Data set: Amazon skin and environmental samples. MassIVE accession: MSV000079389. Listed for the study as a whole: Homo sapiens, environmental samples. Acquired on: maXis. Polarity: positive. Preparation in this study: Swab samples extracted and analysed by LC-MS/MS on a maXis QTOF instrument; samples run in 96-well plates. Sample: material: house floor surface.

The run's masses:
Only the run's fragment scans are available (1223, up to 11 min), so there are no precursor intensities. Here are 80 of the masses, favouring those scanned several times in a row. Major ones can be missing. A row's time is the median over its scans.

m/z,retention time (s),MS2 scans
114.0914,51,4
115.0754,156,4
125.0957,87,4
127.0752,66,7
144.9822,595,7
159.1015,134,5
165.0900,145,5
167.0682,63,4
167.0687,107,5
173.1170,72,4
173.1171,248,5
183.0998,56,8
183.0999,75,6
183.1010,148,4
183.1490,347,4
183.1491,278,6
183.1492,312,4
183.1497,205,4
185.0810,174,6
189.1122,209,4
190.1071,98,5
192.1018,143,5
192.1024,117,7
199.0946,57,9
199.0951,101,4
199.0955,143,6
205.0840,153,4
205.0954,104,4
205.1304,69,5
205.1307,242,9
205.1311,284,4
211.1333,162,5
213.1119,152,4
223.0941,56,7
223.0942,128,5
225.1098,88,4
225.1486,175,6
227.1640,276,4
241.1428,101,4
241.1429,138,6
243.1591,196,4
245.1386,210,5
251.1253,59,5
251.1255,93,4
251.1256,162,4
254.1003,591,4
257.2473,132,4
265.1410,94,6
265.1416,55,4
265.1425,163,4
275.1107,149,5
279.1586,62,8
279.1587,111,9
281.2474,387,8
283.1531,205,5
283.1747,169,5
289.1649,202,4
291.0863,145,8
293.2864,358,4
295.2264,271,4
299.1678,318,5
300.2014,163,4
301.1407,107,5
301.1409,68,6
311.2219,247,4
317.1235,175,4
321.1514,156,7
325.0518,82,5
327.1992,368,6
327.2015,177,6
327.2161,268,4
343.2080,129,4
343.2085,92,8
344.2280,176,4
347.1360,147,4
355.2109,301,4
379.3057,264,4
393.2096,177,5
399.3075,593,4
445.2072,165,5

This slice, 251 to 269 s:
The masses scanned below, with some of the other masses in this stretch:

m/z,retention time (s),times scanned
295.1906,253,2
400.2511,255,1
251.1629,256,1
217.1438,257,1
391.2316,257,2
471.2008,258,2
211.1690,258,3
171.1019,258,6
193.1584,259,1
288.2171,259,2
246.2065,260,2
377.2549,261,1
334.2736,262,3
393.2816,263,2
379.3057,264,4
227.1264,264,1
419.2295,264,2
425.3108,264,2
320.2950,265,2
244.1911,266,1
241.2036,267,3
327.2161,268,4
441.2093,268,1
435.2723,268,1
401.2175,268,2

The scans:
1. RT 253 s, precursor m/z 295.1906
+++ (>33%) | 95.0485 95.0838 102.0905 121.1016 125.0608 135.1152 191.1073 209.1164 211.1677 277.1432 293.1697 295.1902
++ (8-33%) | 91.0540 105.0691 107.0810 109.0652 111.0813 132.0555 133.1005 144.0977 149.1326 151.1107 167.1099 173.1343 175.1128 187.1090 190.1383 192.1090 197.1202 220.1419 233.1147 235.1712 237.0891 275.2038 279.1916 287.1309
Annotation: Composition C17H27O4+; not identified further. A better scan would help confirm this.

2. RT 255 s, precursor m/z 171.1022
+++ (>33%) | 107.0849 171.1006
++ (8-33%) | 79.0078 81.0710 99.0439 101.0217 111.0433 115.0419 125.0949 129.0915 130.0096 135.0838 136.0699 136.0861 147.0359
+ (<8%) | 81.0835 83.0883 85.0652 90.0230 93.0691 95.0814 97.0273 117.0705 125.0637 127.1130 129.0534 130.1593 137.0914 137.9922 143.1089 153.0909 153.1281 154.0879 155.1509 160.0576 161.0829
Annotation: Composition C9H15O3+; not identified further.

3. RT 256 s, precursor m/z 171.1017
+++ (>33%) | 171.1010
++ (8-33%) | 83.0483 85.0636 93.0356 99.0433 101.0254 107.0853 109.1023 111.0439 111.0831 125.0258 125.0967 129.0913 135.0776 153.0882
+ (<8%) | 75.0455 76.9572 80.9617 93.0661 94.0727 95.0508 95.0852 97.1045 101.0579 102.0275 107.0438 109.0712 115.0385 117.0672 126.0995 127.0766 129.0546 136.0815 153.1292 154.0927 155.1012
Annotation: Composition C9H15O3+; not identified further. A better scan would help confirm this.

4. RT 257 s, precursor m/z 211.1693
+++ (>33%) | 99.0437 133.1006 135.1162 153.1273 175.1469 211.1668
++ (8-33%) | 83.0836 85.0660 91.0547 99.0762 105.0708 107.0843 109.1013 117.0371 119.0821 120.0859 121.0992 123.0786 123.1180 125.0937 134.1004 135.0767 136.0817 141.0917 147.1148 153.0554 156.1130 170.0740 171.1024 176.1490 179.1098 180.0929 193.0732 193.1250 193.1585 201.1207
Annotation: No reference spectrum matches. No formula scored well. Neutral losses: H2O to 193.1585, 2 H2O to 175.1469. Low-mass fragments fit 141.0917 C8H13O2+, 135.1162 C10H15+, 109.1013 C8H13+.

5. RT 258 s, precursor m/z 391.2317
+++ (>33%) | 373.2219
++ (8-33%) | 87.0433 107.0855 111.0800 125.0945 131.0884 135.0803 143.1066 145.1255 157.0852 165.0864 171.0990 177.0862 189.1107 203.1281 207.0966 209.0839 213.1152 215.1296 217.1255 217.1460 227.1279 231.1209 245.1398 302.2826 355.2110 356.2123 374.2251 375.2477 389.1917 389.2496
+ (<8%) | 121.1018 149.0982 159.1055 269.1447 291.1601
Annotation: Ion formula probably C19H35O8+.
Fragment ions:
- 87.0433 = C4H7O2+
- 107.0855 = C8H11+
- 111.0800 = C7H11O+
- 121.1018 = C9H13+
- 135.0803 = C9H11O+
- 143.1066 = C8H15O2+
- 157.0852 = C8H13O3+
- 203.1281 = C10H19O4+
- 227.1279 = C12H19O4+
- 245.1398 = C12H21O5+
- 291.1601 = C17H23O4+
- 355.2110 = C19H31O6+ (loss of 2 H2O)
- 373.2219 = C19H33O7+ (loss of H2O)

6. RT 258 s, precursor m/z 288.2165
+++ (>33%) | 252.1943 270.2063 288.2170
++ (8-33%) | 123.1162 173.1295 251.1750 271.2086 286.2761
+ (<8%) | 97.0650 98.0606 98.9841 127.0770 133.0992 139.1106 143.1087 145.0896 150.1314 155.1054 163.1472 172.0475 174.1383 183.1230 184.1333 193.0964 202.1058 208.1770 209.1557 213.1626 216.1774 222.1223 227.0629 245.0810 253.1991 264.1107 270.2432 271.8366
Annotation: Composition C15H30NO4+; not identified further. Confidence 0.91.
Fragment ions:
- 97.0650 = C6H9O+
- 98.0606 = C5H8NO+
- 123.1162 = C9H15+
- 163.1472 = C12H19+
- 184.1333 = C10H18NO2+
- 252.1943 = C15H26NO2+ (loss of 2 H2O)
- 270.2063 = C15H28NO3+ (loss of H2O)
- 288.2170 = C15H30NO4+ (precursor)

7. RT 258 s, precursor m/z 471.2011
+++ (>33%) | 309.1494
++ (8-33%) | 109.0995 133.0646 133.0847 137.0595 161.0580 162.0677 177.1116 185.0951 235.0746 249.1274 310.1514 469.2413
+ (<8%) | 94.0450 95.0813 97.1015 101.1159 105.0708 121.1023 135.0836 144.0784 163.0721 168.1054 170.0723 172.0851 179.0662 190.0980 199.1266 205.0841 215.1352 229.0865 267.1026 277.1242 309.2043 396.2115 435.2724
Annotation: Ion formula probably C26H31O8+. Confidence 0.59.
Fragment ions:
- 97.1015 = C7H13+
- 105.0708 = C8H9+
- 133.0646 = C9H9O+
- 137.0595 = C8H9O2+
- 162.0677 = C10H10O2+•
- 177.1116 = C8H17O4+
- 185.0951 = C13H13O+
- 229.0865 = C14H13O3+
- 235.0746 = C16H11O2+
- 249.1274 = C18H17O+
- 267.1026 = C17H15O3+
- 277.1242 = C19H17O2+
- 309.1494 = C20H21O3+

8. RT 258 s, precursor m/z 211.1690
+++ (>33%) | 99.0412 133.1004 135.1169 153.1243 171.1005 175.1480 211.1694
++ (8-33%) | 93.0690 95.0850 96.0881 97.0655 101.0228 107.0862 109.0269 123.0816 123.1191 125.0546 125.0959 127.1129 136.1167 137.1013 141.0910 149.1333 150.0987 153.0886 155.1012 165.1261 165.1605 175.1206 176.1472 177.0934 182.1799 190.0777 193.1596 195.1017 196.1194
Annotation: Composition C13H23O2+; not identified further.

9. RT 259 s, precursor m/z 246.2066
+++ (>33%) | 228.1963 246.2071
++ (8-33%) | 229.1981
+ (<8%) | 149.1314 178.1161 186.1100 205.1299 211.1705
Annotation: Composition C13H28NO3+; not identified further. A better scan would help confirm this. Confidence 0.91.
Fragment ions:
- 149.1314 = C11H17+
- 211.1705 = C13H23O2+ (loss of H2O + NH3)
- 228.1963 = C13H26NO2+ (loss of H2O)
- 246.2071 = C13H28NO3+ (precursor)
Chance of each structure for C13H27NO3 [M+H]+:
- 6-heptyl-2-(hydroxymethyl)piperidine-3,4-diol, CCCCCCCC1CC(O)C(O)C(CO)N1 (0.06)
- 2-(hydroxymethyl)-5-octylpyrrolidine-3,4-diol, CCCCCCCCC1NC(CO)C(O)C1O (0.05)
- CCCCCCCCC(O)CC(=O)NCCO (in silico) (0.03)
- something else (0.86)

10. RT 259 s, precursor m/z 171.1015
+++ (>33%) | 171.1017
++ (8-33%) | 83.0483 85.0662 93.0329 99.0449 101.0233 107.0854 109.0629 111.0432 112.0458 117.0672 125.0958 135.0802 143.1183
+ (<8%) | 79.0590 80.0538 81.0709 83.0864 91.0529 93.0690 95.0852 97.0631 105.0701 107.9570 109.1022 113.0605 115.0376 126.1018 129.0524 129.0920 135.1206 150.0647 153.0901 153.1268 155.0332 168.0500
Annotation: Composition C9H15O3+; not identified further. Confidence 1.00.
Fragment ions:
- 81.0709 = C6H9+ (loss of C3H6O3)
- 83.0483 = C5H7O+ (loss of C4H8O2)
- 83.0864 = C6H11+ (loss of C3H4O3)
- 93.0329 = C6H5O+
- 93.0690 = C7H9+ (loss of C2H6O3)
- 95.0852 = C7H11+ (loss of C2H4O3)
- 99.0449 = C5H7O2+ (loss of C4H8O)
- 101.0233 = C4H5O3+ (loss of C5H10)
- 105.0701 = C8H9+
- 107.0854 = C8H11+ (loss of CH2O2 + H2O)
- 109.1022 = C8H13+ (loss of CH2O3)
- 111.0432 = C6H7O2+ (loss of C3H8O)
- 113.0605 = C6H9O2+ (loss of C3H6O)
- 125.0958 = C8H13O+ (loss of CH2O2)
- 129.0920 = C7H13O2+ (loss of C2H2O)
- 135.0802 = C9H11O+ (loss of 2 H2O)
- 153.0901 = C9H13O2+ (loss of H2O)
- 171.1017 = C9H15O3+ (precursor)

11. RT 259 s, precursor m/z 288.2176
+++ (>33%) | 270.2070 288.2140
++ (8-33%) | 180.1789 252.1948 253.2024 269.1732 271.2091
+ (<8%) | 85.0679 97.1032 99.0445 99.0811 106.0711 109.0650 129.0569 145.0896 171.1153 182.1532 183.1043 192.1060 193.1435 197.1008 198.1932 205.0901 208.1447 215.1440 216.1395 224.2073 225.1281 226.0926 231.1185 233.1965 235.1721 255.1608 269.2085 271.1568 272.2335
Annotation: Composition C15H30NO4+; not identified further. Confidence 0.98.
Fragment ions:
- 99.0445 = C5H7O2+
- 99.0811 = C6H11O+
- 109.0650 = C7H9O+
- 182.1532 = C11H20NO+
- 193.1435 = C9H21O4+ (loss of C6H9N)
- 252.1948 = C15H26NO2+ (loss of 2 H2O)
- 270.2070 = C15H28NO3+ (loss of H2O)
- 288.2140 = C15H30NO4+ (precursor)

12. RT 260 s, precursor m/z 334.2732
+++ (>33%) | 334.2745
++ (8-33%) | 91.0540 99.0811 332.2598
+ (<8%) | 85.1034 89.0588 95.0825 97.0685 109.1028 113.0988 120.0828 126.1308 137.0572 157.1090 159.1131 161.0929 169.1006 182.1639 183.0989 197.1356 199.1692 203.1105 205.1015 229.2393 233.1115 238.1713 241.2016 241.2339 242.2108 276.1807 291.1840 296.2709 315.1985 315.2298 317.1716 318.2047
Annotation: Ion formula probably C21H36NO2+.

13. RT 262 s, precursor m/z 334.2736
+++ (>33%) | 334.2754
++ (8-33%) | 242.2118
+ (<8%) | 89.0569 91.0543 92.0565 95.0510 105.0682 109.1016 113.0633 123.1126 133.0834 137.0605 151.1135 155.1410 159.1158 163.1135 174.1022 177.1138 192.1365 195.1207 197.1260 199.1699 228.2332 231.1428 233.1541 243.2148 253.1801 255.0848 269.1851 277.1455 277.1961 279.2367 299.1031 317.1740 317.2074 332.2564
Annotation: Ion formula probably C21H36NO2+.

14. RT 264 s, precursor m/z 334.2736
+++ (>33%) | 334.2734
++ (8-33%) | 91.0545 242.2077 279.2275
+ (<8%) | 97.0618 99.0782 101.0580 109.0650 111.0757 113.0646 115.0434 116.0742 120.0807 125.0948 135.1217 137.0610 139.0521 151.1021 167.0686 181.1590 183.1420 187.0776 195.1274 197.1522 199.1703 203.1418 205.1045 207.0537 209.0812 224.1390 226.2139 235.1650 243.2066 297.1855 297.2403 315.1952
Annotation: Ion formula probably C21H36NO2+.

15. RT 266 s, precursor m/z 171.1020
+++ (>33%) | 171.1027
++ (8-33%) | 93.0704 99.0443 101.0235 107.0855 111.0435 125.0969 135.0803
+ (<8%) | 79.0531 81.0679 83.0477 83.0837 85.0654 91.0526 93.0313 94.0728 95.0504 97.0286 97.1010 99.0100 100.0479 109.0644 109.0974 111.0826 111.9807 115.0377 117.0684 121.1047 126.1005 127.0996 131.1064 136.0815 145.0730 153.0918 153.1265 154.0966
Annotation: Composition C9H15O3+; not identified further. Confidence 1.00.
Fragment ions:
- 85.0654 = C5H9O+ (loss of C4H6O2)
- 93.0704 = C7H9+ (loss of C2H6O3)
- 97.0286 = C5H5O2+ (loss of C4H10O)
- 97.1010 = C7H13+ (loss of C2H2O3)
- 99.0443 = C5H7O2+ (loss of C4H8O)
- 101.0235 = C4H5O3+ (loss of C5H10)
- 107.0855 = C8H11+ (loss of CH2O2 + H2O)
- 109.0644 = C7H9O+ (loss of C2H6O2)
- 111.0435 = C6H7O2+ (loss of C3H8O)
- 125.0969 = C8H13O+ (loss of CH2O2)
- 135.0803 = C9H11O+ (loss of 2 H2O)
- 153.0918 = C9H13O2+ (loss of H2O)
- 171.1027 = C9H15O3+ (precursor)

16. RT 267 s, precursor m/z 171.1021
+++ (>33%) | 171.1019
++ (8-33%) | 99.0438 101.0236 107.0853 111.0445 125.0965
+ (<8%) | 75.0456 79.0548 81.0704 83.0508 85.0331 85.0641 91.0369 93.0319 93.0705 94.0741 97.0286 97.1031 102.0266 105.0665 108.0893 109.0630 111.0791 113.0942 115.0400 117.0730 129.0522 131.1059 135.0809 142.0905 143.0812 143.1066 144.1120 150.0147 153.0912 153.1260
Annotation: Composition C9H15O3+; not identified further. Confidence 1.00.
Fragment ions:
- 79.0548 = C6H7+ (loss of C3H8O3)
- 81.0704 = C6H9+ (loss of C3H6O3)
- 85.0641 = C5H9O+ (loss of C4H6O2)
- 93.0705 = C7H9+ (loss of C2H6O3)
- 97.0286 = C5H5O2+ (loss of C4H10O)
- 99.0438 = C5H7O2+ (loss of C4H8O)
- 101.0236 = C4H5O3+ (loss of C5H10)
- 107.0853 = C8H11+ (loss of CH2O2 + H2O)
- 111.0445 = C6H7O2+ (loss of C3H8O)
- 115.0400 = C5H7O3+ (loss of C4H8)
- 125.0965 = C8H13O+ (loss of CH2O2)
- 135.0809 = C9H11O+ (loss of 2 H2O)
- 143.1066 = C8H15O2+ (loss of CO)
- 153.0912 = C9H13O2+ (loss of H2O)
- 171.1019 = C9H15O3+ (precursor)

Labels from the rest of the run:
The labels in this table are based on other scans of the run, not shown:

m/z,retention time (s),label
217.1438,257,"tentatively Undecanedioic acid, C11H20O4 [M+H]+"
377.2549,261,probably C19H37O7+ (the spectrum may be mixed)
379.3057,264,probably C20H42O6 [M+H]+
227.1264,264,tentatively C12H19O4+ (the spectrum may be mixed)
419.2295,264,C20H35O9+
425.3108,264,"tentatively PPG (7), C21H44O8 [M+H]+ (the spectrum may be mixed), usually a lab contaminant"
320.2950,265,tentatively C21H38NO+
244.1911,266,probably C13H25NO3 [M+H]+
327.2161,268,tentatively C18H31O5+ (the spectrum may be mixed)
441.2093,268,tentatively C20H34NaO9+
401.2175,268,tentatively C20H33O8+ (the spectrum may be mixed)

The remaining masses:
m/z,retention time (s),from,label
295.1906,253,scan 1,probably C17H27O4+
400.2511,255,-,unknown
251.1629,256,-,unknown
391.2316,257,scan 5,tentatively C19H35O8+
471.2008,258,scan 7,tentatively C26H31O8+
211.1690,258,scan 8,probably C13H23O2+
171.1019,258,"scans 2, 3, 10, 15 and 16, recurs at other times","probably C9H15O3+ (perhaps background, or a peak's tail)"
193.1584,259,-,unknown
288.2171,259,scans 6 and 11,C15H30NO4+
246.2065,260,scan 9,probably C13H28NO3+
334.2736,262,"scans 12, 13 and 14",tentatively C21H36NO2+
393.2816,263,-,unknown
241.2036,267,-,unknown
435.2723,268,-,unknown